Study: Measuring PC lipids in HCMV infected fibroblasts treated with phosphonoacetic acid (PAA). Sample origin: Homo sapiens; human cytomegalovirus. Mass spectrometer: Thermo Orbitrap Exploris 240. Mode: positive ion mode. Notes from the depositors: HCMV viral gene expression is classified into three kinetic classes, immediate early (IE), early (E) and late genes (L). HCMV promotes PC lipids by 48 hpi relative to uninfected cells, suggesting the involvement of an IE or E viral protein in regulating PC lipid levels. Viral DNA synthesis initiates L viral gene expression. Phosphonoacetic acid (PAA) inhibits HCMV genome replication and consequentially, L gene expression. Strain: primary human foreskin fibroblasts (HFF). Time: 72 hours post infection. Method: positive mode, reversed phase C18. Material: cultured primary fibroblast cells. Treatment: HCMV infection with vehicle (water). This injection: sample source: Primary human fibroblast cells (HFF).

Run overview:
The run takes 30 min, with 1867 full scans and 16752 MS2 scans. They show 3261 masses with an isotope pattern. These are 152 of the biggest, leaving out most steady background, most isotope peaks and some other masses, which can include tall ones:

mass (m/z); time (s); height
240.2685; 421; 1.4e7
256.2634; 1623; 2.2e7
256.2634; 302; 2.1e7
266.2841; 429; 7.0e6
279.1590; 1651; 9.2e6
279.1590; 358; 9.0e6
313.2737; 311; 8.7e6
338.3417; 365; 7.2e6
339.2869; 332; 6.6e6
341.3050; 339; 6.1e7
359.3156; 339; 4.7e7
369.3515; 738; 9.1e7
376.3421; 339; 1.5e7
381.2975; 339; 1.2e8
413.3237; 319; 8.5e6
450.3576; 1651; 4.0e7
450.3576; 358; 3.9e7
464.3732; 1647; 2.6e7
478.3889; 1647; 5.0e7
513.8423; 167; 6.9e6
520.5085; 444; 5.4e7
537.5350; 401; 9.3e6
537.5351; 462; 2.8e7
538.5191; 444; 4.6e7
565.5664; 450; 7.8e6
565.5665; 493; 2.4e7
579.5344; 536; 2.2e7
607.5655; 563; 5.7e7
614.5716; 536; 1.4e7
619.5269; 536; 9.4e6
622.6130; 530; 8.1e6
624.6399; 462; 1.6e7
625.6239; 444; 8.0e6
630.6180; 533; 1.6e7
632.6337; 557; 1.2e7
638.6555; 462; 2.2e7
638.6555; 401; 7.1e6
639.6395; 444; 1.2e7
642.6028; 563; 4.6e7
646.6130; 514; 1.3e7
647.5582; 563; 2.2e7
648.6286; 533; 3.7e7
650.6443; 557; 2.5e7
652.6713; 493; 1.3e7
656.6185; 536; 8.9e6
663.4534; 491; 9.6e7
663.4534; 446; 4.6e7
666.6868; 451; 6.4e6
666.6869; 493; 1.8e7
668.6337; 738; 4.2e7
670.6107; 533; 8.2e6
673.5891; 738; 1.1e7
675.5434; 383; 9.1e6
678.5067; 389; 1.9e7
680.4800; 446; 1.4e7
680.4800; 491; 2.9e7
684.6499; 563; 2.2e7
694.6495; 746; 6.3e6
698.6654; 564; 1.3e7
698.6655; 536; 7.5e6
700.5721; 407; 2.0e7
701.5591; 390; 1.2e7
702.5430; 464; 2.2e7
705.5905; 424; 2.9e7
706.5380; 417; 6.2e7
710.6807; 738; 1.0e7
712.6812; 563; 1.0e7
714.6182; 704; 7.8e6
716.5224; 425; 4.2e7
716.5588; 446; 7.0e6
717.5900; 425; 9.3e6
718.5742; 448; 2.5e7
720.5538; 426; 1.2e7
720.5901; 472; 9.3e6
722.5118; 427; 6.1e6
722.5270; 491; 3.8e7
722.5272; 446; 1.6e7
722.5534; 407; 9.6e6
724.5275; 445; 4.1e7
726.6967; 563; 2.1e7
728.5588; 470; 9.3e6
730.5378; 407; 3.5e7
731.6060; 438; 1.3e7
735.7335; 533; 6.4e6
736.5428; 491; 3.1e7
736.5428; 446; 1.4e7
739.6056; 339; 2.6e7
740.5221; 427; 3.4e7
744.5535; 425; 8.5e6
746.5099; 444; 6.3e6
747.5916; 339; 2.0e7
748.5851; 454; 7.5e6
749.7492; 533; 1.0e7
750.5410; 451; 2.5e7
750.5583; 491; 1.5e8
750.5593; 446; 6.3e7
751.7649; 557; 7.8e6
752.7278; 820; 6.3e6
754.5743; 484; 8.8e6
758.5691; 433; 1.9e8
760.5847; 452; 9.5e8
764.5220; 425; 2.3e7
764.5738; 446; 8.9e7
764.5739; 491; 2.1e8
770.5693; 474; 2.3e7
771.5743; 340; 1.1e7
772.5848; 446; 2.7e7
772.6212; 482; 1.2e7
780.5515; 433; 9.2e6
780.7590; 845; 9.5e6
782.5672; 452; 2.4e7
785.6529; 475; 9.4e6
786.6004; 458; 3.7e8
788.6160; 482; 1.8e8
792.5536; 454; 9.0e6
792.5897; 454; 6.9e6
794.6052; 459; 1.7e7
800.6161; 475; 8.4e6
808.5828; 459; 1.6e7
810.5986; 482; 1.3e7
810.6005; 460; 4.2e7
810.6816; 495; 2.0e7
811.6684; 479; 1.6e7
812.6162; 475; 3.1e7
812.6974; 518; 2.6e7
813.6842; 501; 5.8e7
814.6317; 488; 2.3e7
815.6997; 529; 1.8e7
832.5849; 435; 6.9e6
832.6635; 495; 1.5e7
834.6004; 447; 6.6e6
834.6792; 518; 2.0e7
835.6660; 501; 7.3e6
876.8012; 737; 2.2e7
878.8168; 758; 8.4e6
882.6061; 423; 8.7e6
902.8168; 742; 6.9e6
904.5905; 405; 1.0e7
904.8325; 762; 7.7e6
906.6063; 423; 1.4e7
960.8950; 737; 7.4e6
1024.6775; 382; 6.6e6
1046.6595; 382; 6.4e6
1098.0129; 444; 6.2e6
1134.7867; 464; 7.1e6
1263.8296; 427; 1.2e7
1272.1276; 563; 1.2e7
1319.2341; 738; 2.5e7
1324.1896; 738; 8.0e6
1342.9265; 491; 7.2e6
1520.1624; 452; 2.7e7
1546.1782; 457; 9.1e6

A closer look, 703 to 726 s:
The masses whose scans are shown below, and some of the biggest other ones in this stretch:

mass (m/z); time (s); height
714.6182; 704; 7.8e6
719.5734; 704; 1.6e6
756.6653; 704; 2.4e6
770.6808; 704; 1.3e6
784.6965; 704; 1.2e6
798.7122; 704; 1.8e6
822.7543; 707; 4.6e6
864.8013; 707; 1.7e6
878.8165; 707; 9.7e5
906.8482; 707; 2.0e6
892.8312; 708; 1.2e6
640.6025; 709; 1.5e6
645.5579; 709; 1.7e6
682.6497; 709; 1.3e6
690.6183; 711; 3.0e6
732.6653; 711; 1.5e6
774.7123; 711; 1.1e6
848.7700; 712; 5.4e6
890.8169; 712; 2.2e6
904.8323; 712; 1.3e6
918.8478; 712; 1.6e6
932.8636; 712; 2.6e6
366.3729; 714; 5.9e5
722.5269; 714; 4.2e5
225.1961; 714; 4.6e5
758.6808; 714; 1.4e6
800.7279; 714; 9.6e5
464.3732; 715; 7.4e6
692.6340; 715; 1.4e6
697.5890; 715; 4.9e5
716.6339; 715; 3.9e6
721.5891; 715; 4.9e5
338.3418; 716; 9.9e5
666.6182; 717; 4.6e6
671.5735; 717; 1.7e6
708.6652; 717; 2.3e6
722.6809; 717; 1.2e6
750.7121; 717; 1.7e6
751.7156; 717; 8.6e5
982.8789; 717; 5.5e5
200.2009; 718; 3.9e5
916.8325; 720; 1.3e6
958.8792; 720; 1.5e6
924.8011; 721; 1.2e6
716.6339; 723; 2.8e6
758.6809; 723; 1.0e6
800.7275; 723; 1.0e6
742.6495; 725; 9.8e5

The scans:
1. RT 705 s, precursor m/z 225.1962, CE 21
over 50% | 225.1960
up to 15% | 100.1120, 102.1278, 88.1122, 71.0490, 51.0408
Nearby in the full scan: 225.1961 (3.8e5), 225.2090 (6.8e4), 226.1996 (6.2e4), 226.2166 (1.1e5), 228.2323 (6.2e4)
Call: Best structure, with high confidence: Dicyclohexylurea, O=C(NC1CCCCC1)NC1CCCCC1 (C13H24N2O, [M+H]+). Class: Organic carbonic acids and derivatives.
Possible structures for C13H24N2O [M+H]+ (probability):
Dicyclohexylurea, O=C(NC1CCCCC1)NC1CCCCC1, p=92%
something else, p=8%
Peaks:
m/z 225.1960 precursor
m/z 102.1278 C6H16N+ (C7H9NO lost)
m/z 100.1120 C6H14N+ from *NC1CCCCC1
m/z 88.1122 C5H14N+ (C8H11NO lost)
m/z 71.0490 C4H7O+ (C9H18N2 lost)

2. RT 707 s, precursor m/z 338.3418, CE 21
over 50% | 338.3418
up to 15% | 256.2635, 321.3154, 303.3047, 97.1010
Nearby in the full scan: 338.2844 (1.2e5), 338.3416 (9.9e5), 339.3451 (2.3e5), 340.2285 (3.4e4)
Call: Ion formula C22H44NO+; adduct and structure open.
Peaks:
m/z 338.3418 precursor
m/z 321.3154 C22H41O+ (NH3 lost)
m/z 303.3047 C22H39+ (H2O + NH3 lost)
m/z 256.2635 C16H34NO+ (C6H10 lost)
m/z 97.1010 C7H13+

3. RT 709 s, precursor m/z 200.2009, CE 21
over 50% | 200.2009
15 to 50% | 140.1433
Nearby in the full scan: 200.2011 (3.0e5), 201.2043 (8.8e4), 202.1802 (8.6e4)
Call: Ion formula C12H26NO+; adduct and structure open.
Peaks:
m/z 200.2009 precursor
m/z 140.1433 C9H18N+ (C3H8O lost)

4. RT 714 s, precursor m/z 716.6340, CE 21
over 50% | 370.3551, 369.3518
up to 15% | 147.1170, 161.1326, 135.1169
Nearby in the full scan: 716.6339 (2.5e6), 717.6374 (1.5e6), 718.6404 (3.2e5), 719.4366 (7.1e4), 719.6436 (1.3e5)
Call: [M+NH4]+ of CE 22:5, C49H78O2 (rule-based lipid annotation).
Peaks:
m/z 369.3518 C27H45+
m/z 161.1326 C12H17+
m/z 147.1170 C11H15+
m/z 135.1169 C10H15+

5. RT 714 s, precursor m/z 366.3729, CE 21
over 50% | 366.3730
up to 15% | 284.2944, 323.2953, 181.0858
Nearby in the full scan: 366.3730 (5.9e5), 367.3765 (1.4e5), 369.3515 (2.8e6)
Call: Ion formula C24H48NO+; adduct and structure open.
Peaks:
m/z 366.3730 precursor
m/z 284.2944 C18H38NO+ (C6H10 lost)

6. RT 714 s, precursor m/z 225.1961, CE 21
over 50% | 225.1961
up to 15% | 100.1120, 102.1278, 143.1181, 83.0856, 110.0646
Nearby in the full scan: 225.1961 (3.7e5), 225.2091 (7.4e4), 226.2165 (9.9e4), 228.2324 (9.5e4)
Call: Best structure, with high confidence: Dicyclohexylurea, O=C(NC1CCCCC1)NC1CCCCC1 (C13H24N2O, [M+H]+). Class: Organic carbonic acids and derivatives.
Possible structures for C13H24N2O [M+H]+ (probability):
Dicyclohexylurea, O=C(NC1CCCCC1)NC1CCCCC1, p=91%
something else, p=9%
Peaks:
m/z 225.1961 precursor
m/z 143.1181 C7H15N2O+ from *NC(=O)NC1CCCCC1
m/z 102.1278 C6H16N+ (C7H9NO lost)
m/z 100.1120 C6H14N+ from *NC1CCCCC1
m/z 83.0856 C6H11+ from *C1CCCCC1

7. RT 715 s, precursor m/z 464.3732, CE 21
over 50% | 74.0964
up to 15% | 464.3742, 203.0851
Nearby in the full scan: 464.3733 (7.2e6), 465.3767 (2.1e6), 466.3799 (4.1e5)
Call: Best ion formula, uncertain: C28H50NO4+.
Peaks:
m/z 464.3742 precursor
m/z 74.0964 C4H12N+

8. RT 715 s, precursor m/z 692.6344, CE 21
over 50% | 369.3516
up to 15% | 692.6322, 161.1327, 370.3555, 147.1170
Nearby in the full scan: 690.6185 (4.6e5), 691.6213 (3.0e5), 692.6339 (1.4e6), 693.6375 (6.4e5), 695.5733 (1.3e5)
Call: Fragments are those of a cholesteryl ester. Mass fits CE 20:3, C47H78O2, as [M+NH4]+. Double-bond position and branching are not determined.
Peaks:
m/z 692.6322 precursor
m/z 369.3516 C27H45+
m/z 161.1327 C12H17+
m/z 147.1170 C11H15+

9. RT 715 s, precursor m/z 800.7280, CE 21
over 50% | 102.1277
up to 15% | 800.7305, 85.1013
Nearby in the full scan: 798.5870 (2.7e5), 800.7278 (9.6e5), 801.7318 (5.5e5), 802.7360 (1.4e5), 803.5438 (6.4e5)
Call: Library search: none. Formula: undetermined.

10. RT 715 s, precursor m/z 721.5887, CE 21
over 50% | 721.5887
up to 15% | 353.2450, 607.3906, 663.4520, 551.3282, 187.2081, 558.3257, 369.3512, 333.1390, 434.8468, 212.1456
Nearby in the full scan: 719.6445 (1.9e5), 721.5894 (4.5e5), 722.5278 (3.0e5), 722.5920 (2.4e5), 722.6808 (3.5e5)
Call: Appears at about the same time as scan 4, and together they fit one molecule, C49H78O2, as [M+NH4]+ there and [M+Na]+ here. A weak lead: CE 22:5, C49H78O2, [M+Na]+. Another ion of the same compound would help confirm this.
Peaks:
m/z 721.5887 precursor
m/z 369.3512 C27H45+
m/z 353.2450 C22H34NaO2+

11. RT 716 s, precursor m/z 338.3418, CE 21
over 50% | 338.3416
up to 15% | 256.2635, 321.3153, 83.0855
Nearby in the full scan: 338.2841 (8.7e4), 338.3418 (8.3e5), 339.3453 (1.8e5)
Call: Likely formula C22H43NO ([M+H]+, ion C22H44NO+).
Possible structures for C22H43NO [M+H]+ (probability):
N-cyclohexylhexadecanamide, CCCCCCCCCCCCCCCC(=O)NC1CCCCC1, p=11%
something else, p=89%
Peaks:
m/z 338.3416 precursor
m/z 321.3153 C22H41O+ (NH3 lost)
m/z 256.2635 C16H34NO+ (C6H10 lost)
m/z 83.0855 C6H11+

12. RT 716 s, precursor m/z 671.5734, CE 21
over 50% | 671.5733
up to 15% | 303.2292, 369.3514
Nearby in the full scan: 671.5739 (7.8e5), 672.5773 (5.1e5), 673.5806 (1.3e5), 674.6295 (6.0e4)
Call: A weak lead: CE 18:2, C45H76O2, [M+Na]+.
Peaks:
m/z 671.5733 precursor
m/z 369.3514 C27H45+
m/z 303.2292 C18H32NaO2+

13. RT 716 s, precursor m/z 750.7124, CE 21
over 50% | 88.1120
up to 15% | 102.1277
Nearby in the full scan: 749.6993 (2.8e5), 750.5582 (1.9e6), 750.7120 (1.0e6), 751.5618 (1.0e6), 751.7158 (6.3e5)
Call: Best ion formula, uncertain: C51H92NO2+. The spectrum may be mixed.

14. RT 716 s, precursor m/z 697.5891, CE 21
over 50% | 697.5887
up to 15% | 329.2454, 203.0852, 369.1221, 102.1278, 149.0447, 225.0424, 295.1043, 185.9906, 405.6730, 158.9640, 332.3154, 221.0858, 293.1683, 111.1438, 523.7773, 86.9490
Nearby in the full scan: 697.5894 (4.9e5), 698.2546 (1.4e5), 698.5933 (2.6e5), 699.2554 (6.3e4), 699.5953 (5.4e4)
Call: Elutes with scan 8, and together they fit one molecule, C47H78O2, as [M+NH4]+ there and [M+Na]+ here. Likely the lipid CE 20:3 (C47H78O2, [M+Na]+). Another ion of the same compound would help confirm this.
Peaks:
m/z 697.5887 precursor
m/z 329.2454 C20H34NaO2+
m/z 203.0852 C16H11+

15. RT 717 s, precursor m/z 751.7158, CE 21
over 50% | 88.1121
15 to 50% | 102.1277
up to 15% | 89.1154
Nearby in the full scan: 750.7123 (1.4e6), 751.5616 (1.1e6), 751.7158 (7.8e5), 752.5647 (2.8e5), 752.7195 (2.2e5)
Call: Best ion formula, uncertain: C51H92NO2+. The selected precursor is its M+1 isotope peak. The spectrum may be mixed.

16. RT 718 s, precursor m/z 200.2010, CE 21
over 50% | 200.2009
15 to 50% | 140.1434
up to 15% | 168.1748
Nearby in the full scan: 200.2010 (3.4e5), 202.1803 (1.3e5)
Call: Likely formula C12H25NO ([M+H]+, ion C12H26NO+).
Peaks:
m/z 200.2009 precursor
m/z 168.1748 C11H22N+ (CH4O lost)
m/z 140.1434 C9H18N+ (C3H8O lost)

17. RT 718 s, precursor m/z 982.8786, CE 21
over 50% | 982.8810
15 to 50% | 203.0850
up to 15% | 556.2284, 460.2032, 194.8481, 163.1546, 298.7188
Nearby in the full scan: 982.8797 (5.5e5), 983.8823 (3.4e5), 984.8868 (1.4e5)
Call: Best ion formula, uncertain: C63H116NO6+. A better scan would help confirm this.
Peaks:
m/z 982.8810 precursor
m/z 203.0850 C16H11+

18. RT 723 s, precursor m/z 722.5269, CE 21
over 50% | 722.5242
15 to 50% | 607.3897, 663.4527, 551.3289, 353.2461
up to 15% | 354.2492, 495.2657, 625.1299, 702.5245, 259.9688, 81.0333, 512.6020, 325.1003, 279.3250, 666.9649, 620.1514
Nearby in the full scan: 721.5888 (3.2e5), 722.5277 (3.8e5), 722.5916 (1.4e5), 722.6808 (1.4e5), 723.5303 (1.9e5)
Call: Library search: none. Formula: undetermined. Precursor loses C3H9N to 663.4527.

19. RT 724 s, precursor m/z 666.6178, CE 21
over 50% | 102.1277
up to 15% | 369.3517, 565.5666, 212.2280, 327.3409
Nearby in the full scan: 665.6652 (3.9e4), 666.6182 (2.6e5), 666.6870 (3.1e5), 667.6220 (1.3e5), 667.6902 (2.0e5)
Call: Elutes with scan 12, and the two masses fit one molecule, C45H76O2, as [M+Na]+ there and [M+NH4]+ here. So this ion is probably C45H80NO2+.
Peaks:
m/z 369.3517 C27H45+

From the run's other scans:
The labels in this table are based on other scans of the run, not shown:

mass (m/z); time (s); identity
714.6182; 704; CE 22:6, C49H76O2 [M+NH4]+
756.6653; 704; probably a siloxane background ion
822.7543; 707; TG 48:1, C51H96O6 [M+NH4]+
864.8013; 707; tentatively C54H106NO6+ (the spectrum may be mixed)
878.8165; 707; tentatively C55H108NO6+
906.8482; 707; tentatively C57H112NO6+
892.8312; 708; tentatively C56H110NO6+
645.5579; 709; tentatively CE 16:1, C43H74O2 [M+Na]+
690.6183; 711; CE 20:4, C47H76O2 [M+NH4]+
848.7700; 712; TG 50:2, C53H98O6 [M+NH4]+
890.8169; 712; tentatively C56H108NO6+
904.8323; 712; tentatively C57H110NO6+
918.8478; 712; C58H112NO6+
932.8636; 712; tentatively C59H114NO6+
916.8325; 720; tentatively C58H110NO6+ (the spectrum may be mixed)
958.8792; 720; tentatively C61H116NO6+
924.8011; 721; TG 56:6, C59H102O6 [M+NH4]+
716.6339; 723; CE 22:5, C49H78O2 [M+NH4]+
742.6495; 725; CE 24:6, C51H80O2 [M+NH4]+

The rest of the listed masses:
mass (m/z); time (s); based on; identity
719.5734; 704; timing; probably [M+Na]+ of the molecule that gives 714.6182 (CE 22:6)
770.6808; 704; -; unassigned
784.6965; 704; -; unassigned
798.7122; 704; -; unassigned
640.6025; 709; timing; probably [M+NH4]+ of the molecule that gives 645.5579 (tentatively CE 16:1)
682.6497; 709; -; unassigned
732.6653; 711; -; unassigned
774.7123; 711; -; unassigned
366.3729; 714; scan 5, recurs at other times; C24H48NO+ (perhaps background, or a peak's tail)
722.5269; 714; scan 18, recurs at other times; unassigned (perhaps background, or a peak's tail)
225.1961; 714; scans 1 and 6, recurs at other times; Dicyclohexylurea, C13H24N2O [M+H]+, usually a lab contaminant (perhaps background, or a peak's tail)
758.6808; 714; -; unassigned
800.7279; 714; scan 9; unassigned
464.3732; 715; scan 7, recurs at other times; tentatively C28H50NO4+ (perhaps background, or a peak's tail)
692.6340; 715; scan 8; CE 20:3, C47H78O2 [M+NH4]+
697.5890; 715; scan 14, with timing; probably [M+Na]+ of the molecule that gives 692.6340 (CE 20:3)
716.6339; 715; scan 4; CE 22:5, C49H78O2 [M+NH4]+
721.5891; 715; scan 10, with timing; probably [M+Na]+ of the molecule that gives 716.6339 (CE 22:5)
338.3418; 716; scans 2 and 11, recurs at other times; probably C22H43NO [M+H]+ (perhaps background, or a peak's tail)
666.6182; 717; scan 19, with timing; probably [M+NH4]+ of the molecule that gives 671.5735 (tentatively CE 18:2)
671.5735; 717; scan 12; tentatively CE 18:2, C45H76O2 [M+Na]+
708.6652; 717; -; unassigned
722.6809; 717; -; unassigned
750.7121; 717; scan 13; tentatively C51H92NO2+ (the spectrum may be mixed)
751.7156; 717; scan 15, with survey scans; probably an isotope peak of 750.7121
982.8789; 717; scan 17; tentatively C63H116NO6+
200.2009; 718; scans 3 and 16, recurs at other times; probably C12H25NO [M+H]+ (perhaps background, or a peak's tail)
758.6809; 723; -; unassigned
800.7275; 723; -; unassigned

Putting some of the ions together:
- At 704 s, 2 masses probably come from one molecule, CE 22:6 (C49H76O2): 714.6182 [M+NH4]+ and 719.5734 [M+Na]+.
- At 709 s, 2 masses probably come from one molecule, tentatively CE 16:1 (C43H74O2): 645.5579 [M+Na]+ and 640.6025 [M+NH4]+.
- At 715 s, 2 masses probably come from one molecule, CE 22:5 (C49H78O2): 716.6339 [M+NH4]+ and 721.5891 [M+Na]+.
- At 715 s, 2 masses probably come from one molecule, CE 20:3 (C47H78O2): 692.6340 [M+NH4]+ and 697.5890 [M+Na]+.
- At 717 s, 2 masses probably come from one molecule, tentatively CE 18:2 (C45H76O2): 671.5735 [M+Na]+ and 666.6182 [M+NH4]+.